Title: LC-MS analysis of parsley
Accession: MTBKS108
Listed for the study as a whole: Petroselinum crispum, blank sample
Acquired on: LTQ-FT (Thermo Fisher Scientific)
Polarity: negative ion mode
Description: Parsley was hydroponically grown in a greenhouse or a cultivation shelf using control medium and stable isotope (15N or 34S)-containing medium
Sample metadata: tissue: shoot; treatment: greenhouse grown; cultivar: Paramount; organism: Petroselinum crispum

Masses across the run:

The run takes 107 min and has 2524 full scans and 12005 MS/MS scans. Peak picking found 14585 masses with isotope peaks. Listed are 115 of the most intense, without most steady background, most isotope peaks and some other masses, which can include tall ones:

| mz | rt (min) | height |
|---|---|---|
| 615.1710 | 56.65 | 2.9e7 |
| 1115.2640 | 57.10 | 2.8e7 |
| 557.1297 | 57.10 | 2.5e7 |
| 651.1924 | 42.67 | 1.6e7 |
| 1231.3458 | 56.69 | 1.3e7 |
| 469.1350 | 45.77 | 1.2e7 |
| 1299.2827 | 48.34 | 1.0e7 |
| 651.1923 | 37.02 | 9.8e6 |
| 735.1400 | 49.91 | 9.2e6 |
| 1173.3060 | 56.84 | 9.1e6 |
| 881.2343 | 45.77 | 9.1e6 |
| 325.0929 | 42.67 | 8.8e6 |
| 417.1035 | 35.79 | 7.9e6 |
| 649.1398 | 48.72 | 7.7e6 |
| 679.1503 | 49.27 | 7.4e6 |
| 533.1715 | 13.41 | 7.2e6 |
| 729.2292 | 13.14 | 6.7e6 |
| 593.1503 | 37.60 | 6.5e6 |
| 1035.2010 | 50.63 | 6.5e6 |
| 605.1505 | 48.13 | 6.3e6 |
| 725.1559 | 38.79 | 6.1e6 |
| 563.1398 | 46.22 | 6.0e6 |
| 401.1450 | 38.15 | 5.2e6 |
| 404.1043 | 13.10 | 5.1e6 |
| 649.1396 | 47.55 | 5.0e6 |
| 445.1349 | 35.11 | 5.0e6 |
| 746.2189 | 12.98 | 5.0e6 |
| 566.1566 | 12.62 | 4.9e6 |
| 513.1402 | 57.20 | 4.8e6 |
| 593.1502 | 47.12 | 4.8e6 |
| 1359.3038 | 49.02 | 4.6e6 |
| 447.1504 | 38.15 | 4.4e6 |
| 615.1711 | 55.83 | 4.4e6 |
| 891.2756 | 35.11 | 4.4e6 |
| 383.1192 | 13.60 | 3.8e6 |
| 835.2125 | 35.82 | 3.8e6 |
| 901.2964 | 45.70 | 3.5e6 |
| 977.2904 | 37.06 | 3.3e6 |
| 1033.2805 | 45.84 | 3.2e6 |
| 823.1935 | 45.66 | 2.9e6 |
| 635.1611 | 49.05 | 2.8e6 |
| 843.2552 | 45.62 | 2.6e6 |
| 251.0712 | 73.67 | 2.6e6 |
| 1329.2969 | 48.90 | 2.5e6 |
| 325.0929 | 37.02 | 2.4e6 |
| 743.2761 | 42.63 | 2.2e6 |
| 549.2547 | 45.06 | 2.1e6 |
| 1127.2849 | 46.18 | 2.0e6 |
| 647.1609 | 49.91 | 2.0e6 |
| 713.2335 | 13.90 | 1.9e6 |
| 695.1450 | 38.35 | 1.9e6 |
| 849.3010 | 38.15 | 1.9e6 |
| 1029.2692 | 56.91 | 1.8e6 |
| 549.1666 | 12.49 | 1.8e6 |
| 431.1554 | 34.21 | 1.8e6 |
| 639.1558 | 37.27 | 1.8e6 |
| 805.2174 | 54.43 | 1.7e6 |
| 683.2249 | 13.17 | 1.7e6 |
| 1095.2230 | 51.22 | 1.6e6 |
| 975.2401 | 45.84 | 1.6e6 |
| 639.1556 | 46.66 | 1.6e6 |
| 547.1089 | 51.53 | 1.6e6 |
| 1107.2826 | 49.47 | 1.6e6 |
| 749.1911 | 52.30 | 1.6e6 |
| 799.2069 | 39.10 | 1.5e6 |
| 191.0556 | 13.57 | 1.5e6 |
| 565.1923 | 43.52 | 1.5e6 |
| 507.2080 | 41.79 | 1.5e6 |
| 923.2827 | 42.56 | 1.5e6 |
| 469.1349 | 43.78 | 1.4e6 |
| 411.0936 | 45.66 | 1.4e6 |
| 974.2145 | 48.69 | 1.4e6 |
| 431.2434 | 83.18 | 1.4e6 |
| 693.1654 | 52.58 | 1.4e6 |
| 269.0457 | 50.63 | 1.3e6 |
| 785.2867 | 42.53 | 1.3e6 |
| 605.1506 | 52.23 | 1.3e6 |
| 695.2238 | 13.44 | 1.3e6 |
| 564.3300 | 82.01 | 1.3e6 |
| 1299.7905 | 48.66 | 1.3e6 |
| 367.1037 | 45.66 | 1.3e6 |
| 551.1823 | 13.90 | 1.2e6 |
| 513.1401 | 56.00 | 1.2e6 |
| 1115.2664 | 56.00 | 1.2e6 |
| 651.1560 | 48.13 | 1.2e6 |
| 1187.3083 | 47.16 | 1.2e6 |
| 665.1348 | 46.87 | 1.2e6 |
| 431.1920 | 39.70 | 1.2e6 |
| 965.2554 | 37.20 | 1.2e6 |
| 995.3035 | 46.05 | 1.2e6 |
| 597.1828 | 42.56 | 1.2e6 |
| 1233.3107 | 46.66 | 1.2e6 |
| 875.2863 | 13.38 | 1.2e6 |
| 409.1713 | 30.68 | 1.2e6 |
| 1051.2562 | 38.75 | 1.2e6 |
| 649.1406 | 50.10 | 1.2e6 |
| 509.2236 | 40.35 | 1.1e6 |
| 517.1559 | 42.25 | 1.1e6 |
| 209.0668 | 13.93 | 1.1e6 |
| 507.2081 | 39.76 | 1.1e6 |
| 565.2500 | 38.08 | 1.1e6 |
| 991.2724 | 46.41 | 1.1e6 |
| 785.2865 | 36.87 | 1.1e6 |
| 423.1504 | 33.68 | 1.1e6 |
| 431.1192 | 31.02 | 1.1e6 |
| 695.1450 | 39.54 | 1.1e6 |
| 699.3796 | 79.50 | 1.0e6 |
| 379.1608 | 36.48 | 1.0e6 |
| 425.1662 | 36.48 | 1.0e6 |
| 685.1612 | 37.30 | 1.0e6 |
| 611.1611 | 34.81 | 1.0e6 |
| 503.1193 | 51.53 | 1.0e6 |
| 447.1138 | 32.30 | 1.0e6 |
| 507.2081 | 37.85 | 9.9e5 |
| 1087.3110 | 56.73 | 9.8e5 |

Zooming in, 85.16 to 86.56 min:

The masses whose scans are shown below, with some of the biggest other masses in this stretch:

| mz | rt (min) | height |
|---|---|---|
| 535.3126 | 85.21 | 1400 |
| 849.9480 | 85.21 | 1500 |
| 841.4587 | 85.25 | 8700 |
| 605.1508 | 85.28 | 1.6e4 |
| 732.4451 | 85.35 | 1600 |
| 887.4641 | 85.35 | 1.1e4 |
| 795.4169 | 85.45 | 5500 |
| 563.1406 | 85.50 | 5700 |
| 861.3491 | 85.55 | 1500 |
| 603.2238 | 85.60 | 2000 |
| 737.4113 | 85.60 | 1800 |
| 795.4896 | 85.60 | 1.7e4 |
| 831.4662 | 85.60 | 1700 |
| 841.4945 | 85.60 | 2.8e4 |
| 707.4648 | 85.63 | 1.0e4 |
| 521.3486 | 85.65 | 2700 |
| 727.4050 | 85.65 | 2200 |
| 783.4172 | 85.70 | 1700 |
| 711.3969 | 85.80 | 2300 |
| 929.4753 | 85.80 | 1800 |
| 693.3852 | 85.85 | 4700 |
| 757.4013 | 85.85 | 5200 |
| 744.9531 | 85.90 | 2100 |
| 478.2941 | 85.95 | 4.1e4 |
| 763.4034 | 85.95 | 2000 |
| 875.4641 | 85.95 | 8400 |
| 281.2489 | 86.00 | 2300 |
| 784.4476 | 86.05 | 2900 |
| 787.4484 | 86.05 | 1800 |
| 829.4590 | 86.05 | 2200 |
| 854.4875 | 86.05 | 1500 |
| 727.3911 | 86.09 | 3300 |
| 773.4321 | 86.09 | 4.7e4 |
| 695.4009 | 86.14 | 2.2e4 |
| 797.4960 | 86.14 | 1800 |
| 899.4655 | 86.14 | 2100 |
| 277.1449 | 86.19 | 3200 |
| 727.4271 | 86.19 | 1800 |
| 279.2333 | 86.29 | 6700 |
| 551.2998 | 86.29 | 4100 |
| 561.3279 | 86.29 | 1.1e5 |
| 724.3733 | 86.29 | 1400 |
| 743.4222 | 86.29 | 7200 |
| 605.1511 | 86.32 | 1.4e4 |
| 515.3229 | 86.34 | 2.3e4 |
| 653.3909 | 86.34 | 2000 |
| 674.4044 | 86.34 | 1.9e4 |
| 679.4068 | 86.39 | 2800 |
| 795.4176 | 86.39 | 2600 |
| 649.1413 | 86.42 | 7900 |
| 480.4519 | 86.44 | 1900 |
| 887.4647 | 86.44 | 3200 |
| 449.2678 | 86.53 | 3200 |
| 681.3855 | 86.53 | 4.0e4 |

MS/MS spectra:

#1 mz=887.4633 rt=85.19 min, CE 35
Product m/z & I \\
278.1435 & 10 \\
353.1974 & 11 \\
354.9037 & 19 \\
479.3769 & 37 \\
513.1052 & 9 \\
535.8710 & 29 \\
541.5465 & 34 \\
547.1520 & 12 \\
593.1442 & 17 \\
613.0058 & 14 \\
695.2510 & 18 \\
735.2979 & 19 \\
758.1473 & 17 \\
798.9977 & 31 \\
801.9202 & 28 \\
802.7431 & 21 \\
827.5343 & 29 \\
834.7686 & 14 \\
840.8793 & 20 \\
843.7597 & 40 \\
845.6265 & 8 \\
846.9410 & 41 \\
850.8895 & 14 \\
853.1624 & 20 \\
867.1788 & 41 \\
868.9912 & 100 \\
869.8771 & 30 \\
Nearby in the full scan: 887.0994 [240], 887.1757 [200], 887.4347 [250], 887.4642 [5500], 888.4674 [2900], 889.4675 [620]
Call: Ion formula probably C44H71O18-. Much of the strong signal is not assigned to this ion.

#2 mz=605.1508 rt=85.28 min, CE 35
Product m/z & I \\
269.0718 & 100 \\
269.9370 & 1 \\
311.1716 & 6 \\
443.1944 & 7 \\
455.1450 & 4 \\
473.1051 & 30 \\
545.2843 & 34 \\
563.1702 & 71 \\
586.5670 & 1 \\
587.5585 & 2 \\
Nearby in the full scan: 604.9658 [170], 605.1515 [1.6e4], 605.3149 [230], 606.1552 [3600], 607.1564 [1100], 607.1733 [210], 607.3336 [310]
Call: Ion formula probably C28H29O15-. This scan alone may not settle the call. Much of the strong signal is not assigned to this ion.

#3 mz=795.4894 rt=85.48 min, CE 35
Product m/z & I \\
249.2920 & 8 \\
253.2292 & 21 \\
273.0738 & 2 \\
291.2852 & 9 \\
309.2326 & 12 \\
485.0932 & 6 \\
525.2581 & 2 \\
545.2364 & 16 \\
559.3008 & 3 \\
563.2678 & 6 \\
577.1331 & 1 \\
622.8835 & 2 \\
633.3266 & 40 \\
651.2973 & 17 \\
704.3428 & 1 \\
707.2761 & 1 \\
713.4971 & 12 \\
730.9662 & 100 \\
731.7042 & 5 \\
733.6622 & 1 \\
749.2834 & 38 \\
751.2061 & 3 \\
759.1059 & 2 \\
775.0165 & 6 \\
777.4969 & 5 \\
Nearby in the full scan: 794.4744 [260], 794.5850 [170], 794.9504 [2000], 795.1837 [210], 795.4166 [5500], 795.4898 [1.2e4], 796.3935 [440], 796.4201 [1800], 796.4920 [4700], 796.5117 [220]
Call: Ion formula probably C43H71O13-. This scan alone may not settle the call. Much of the strong signal is not assigned to this ion.

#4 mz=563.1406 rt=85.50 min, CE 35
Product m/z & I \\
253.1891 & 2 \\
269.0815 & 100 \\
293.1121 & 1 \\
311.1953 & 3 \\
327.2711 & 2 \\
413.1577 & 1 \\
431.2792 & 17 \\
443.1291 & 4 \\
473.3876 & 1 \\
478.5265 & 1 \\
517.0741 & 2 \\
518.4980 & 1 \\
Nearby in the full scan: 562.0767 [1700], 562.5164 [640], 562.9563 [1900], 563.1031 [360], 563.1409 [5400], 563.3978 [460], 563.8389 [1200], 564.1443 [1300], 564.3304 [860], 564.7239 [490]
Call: Ion formula C26H27O14-; adduct and structure open.
Fragment ions: 269.0815: C16H13O4-
Possible structures (probability): Apiin, O=c1cc(-c2ccc(O)cc2)oc2cc(OC3OC(CO)C(O)C(O)C3OC3OCC(O)(CO)C3O)cc(O)c12 as [M-H]- (0.20); 6'-Malonyl-3-Glu Medicarpin (NMR), COc1ccc2c(c1)OC1c3ccc(OC4OC(COC(=O)CC(=O)O)C(O)C(O)C4O)cc3OCC21 as [M+HCOO]- (0.13); something else (0.67)

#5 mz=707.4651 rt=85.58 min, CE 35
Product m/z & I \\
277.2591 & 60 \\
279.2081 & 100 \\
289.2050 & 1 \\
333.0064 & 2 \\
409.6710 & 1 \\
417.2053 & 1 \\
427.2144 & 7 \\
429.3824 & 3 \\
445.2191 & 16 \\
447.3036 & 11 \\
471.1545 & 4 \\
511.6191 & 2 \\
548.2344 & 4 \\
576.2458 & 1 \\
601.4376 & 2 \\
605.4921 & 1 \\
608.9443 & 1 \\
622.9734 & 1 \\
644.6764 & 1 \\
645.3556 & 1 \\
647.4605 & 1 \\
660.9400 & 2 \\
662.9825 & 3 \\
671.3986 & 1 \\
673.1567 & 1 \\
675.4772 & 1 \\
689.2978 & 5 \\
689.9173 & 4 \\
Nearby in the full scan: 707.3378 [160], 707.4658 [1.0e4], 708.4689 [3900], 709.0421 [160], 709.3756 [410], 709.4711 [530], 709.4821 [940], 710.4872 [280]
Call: Ion formula probably C40H68O8P-. This scan alone may not settle the call.

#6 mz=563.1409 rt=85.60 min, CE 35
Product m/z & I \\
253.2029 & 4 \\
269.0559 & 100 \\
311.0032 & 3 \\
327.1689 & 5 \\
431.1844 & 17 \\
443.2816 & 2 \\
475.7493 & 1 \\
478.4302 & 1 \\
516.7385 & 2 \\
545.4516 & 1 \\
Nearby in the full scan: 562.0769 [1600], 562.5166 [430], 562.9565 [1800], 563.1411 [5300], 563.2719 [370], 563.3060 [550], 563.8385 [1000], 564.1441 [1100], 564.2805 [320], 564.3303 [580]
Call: Ion formula probably C26H27O14-. This scan alone may not settle the call. Much of the strong signal is not assigned to this ion.

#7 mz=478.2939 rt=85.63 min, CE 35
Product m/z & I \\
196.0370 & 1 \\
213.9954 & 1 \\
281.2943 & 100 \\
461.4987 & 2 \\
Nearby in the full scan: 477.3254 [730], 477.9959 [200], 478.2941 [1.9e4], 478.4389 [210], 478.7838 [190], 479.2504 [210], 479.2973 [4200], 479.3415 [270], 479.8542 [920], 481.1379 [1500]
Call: Ion formula probably C23H45NO7P-. This scan alone may not settle the call.

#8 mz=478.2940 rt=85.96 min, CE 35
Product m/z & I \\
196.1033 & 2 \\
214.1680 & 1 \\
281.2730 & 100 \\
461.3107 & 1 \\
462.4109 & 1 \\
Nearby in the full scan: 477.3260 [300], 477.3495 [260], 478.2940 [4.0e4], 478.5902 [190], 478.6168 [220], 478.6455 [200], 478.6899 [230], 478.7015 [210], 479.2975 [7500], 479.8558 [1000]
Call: Tentatively the lipid LPE 18:1 (C23H46NO7P, [M-H]-). This scan alone may not settle the call.

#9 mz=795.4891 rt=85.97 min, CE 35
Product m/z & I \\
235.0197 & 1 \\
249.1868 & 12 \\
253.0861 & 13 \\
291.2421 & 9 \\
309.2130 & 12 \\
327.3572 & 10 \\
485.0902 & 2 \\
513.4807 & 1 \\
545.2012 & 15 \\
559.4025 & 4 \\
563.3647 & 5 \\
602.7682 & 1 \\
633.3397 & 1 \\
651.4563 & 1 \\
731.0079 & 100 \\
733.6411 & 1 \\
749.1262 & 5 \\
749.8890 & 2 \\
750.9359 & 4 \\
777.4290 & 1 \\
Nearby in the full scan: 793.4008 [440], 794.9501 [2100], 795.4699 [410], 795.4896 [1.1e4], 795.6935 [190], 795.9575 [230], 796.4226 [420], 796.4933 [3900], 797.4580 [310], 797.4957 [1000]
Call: Ion formula probably C43H71O13-. This scan alone may not settle the call. Much of the strong signal is not assigned to this ion.

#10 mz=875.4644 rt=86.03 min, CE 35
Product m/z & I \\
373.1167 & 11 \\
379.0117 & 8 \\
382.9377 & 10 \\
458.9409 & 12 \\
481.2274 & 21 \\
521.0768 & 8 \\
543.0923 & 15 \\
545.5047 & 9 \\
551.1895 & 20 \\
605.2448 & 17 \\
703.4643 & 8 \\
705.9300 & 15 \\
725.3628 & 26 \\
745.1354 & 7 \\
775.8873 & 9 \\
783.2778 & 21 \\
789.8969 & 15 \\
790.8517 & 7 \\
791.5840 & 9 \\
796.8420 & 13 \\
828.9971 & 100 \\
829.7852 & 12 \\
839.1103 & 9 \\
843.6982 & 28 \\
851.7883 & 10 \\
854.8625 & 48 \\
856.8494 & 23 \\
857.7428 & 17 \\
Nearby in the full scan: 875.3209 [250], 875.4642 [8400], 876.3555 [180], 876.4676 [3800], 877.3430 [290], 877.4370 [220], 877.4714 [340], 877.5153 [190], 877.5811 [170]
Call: Ion formula probably C43H71O18-. Much of the strong signal is not assigned to this ion.

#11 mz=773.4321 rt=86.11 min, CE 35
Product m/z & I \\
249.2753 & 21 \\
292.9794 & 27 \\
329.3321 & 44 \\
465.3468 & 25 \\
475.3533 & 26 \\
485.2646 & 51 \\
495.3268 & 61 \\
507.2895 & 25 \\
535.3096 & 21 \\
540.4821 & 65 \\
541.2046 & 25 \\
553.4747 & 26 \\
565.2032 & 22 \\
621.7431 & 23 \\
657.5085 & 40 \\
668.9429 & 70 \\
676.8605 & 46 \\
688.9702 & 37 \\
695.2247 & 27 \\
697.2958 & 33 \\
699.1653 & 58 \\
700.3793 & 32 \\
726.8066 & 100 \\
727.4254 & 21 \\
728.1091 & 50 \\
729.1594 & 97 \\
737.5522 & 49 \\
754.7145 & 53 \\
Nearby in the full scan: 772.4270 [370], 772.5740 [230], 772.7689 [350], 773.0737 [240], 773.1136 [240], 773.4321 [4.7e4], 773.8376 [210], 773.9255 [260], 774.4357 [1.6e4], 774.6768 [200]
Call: Ion formula probably C39H65O15-. Much of the strong signal is not assigned to this ion.

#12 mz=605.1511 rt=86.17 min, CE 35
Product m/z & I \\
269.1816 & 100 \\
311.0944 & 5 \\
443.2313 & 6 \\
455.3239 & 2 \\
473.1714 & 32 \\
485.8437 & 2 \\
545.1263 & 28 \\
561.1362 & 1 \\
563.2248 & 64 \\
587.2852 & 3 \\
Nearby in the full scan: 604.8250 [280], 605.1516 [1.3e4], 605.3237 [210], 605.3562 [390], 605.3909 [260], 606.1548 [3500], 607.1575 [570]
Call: Ion formula probably C28H29O15-. This scan alone may not settle the call. Much of the strong signal is not assigned to this ion.

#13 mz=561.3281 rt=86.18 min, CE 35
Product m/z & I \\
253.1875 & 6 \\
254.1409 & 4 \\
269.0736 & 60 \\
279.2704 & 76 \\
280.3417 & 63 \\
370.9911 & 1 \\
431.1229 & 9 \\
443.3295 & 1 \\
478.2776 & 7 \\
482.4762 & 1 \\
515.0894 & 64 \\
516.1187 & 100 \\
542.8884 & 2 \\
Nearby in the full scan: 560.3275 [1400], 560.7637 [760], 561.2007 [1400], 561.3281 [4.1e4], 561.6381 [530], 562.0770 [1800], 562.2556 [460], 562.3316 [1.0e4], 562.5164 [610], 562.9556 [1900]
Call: Ion formula probably C28H49O11-. Another ion of the same compound would help confirm this. Much of the strong signal is not assigned to this ion.

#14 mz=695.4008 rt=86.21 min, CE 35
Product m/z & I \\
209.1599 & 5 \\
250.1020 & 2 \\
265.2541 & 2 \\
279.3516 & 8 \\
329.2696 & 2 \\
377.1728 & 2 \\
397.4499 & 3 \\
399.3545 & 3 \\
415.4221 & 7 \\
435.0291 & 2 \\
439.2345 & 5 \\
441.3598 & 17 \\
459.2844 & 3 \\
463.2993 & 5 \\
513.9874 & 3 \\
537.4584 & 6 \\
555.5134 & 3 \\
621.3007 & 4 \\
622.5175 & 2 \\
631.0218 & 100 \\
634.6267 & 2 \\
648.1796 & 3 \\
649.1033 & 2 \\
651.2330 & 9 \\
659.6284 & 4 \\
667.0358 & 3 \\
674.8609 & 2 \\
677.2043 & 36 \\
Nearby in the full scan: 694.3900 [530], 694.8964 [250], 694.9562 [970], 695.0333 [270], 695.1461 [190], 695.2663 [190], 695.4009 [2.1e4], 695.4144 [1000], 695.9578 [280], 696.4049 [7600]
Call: Ion formula probably C37H59O12-. Much of the strong signal is not assigned to this ion.

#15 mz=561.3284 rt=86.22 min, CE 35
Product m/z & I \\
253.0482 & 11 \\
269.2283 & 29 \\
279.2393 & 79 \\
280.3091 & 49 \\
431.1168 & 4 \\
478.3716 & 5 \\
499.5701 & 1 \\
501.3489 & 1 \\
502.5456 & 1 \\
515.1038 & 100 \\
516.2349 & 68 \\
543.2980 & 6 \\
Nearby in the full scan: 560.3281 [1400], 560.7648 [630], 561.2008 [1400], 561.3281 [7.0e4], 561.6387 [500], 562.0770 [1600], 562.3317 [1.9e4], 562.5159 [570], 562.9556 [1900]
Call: Ion formula probably C28H49O11-. Another ion of the same compound would help confirm this. Much of the strong signal is not assigned to this ion.

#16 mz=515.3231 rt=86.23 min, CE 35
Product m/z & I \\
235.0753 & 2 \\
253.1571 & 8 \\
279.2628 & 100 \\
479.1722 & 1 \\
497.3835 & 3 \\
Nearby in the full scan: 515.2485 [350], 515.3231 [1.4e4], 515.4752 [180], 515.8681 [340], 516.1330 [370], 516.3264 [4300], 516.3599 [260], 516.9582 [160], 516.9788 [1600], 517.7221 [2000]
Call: Elutes with scan 13, and together they fit one molecule, C27H48O9, as [M+HCOO]- there and [M-H]- here. The ion is then C27H47O9-.

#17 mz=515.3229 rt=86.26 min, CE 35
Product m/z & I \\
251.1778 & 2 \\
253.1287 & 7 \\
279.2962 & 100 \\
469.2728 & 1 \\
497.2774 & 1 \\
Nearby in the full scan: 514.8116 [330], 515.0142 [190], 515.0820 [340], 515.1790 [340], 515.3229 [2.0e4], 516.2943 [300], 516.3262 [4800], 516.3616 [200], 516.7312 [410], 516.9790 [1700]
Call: Elutes with scan 13, and together they fit one molecule, C27H48O9, as [M+HCOO]- there and [M-H]- here. So this ion is probably C27H47O9-.

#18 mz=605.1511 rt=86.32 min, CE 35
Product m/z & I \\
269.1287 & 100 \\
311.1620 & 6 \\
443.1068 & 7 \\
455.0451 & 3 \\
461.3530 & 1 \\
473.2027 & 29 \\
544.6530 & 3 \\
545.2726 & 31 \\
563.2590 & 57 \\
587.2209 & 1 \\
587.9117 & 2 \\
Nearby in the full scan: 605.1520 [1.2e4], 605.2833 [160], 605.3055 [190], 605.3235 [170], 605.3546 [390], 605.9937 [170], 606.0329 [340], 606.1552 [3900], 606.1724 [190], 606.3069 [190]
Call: Ion formula probably C28H29O15-. This scan alone may not settle the call. Much of the strong signal is not assigned to this ion.

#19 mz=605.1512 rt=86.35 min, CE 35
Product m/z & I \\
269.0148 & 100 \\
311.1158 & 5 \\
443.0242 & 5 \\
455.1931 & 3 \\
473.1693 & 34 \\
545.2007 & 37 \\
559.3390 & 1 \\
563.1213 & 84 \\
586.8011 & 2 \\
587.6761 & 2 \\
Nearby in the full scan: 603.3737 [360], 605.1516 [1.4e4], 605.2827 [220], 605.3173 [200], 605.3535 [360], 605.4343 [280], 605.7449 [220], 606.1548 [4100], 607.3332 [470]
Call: Ion formula probably C28H29O15-. This scan alone may not settle the call. Much of the strong signal is not assigned to this ion.

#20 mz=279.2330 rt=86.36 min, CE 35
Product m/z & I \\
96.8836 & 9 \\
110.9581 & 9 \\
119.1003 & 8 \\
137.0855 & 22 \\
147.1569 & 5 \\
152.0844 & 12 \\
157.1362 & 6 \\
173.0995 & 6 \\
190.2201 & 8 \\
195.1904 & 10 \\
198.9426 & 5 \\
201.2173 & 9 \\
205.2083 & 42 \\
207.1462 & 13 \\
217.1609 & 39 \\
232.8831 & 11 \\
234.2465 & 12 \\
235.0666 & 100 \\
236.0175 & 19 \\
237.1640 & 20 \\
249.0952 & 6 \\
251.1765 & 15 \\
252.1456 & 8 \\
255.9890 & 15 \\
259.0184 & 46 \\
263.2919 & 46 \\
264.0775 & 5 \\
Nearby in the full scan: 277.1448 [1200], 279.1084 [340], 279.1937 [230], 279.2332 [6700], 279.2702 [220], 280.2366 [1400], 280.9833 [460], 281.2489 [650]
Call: Ion formula probably C18H31O2-. Much of the strong signal is not assigned to this ion.

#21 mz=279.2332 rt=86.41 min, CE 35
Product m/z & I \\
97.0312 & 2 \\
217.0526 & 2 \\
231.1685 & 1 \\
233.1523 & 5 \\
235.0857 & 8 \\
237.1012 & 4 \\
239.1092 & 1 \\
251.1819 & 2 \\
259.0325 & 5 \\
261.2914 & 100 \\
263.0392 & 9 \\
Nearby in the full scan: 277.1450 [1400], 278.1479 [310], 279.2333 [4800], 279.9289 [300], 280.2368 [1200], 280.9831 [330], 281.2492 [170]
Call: Ion formula probably C18H31O2-. Much of the strong signal is not assigned to this ion.

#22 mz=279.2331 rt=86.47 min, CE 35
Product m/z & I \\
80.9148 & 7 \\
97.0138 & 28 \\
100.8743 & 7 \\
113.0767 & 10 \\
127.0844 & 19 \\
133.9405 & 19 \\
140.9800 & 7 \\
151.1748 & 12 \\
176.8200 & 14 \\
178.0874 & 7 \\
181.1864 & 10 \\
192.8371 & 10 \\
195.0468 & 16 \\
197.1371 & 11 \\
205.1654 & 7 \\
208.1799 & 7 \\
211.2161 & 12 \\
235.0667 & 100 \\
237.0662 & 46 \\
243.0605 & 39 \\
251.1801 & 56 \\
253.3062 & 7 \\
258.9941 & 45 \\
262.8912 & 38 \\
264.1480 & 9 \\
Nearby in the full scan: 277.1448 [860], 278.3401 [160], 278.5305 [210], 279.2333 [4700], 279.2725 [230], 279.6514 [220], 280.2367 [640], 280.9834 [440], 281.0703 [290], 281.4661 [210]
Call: Ion formula probably C18H31O2-. Much of the strong signal is not assigned to this ion.

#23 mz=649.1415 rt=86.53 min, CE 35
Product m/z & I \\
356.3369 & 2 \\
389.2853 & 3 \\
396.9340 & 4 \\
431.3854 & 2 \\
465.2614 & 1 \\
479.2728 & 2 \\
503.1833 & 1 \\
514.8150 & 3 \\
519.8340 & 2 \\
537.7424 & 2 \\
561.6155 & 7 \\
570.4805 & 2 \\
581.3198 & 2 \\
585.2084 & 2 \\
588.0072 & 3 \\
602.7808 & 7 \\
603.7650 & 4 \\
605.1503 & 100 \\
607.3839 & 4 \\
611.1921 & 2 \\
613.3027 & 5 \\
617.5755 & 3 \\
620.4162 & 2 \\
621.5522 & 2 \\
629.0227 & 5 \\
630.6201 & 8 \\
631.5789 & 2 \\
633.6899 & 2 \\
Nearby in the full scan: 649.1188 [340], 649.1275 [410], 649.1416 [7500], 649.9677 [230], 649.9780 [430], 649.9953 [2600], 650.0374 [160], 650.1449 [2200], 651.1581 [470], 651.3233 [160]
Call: Losses from the precursor: CO2 to 605.1503. Formula candidates: C29H29O17- 0.23.

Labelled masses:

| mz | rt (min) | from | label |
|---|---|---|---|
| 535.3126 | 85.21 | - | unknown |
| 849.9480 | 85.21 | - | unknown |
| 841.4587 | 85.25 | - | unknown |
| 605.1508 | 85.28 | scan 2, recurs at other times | tentatively C28H29O15- (the spectrum may be mixed) (perhaps background, or a peak's tail) |
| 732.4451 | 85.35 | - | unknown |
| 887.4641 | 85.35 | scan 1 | tentatively C44H71O18- (the spectrum may be mixed) |
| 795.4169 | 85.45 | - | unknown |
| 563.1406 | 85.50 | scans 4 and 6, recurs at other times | C26H27O14- (perhaps background, or a peak's tail) |
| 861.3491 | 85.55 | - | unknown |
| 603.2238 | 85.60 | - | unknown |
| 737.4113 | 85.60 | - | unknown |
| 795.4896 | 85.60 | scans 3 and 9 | tentatively C43H71O13- (the spectrum may be mixed), which with 841.4945 and 831.4662 fits [M-H]- of C43H72O13 |
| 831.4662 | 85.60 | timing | probably [M+Cl]- of the molecule that gives 795.4896 (tentatively C43H72O13) |
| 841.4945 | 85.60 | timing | probably [M+HCOO]- of the molecule that gives 795.4896 (tentatively C43H72O13) |
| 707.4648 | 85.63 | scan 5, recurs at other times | tentatively C40H68O8P- (perhaps background, or a peak's tail) |
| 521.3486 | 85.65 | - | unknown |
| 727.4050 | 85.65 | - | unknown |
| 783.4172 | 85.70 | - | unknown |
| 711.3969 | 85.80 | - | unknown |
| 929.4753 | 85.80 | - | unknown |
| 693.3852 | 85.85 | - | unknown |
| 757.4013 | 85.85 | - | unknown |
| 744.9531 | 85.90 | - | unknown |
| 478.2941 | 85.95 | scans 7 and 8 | tentatively LPE 18:1, C23H46NO7P [M-H]- |
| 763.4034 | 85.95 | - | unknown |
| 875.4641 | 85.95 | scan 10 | tentatively C43H71O18- (the spectrum may be mixed) |
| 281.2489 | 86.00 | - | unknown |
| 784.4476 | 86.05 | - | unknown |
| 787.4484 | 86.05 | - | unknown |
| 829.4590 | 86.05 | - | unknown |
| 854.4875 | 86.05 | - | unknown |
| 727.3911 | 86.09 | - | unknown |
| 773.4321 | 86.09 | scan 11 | tentatively C39H65O15- (the spectrum may be mixed) |
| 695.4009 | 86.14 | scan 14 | tentatively C37H59O12- (the spectrum may be mixed) |
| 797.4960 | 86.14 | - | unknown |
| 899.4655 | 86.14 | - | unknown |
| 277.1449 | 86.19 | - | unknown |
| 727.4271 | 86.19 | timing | probably an in-source fragment of the molecule that gives 773.4321 (tentatively C39H65O15-) |
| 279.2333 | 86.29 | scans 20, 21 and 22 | tentatively C18H31O2- (the spectrum may be mixed) |
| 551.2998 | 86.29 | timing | probably [M+Cl]- of the molecule that gives 561.3279 (tentatively C27H48O9) |
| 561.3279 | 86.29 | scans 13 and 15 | tentatively C28H49O11- (the spectrum may be mixed), which with 515.3229 and 551.2998 fits [M+HCOO]- of C27H48O9 |
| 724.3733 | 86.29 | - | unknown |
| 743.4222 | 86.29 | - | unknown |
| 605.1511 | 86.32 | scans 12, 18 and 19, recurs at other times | tentatively C28H29O15- (the spectrum may be mixed) (perhaps background, or a peak's tail) |
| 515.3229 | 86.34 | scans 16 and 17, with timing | probably [M-H]- of the molecule that gives 561.3279 (tentatively C27H48O9) |
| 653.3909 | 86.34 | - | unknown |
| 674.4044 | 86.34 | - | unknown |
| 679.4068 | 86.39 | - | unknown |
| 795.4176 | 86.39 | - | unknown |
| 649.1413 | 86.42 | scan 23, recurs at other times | unknown (perhaps background, or a peak's tail) |
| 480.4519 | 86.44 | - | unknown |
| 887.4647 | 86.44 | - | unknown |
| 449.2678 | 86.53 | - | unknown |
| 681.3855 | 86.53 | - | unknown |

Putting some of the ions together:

- At 85.60 min, 3 masses probably come from one molecule, C43H72O13: 795.4896 [M-H]-, 841.4945 [M+HCOO]- and 831.4662 [M+Cl]-.
- At 86.29 min, 3 masses probably come from one molecule, C27H48O9: 561.3279 [M+HCOO]-, 515.3229 [M-H]- and 551.2998 [M+Cl]-.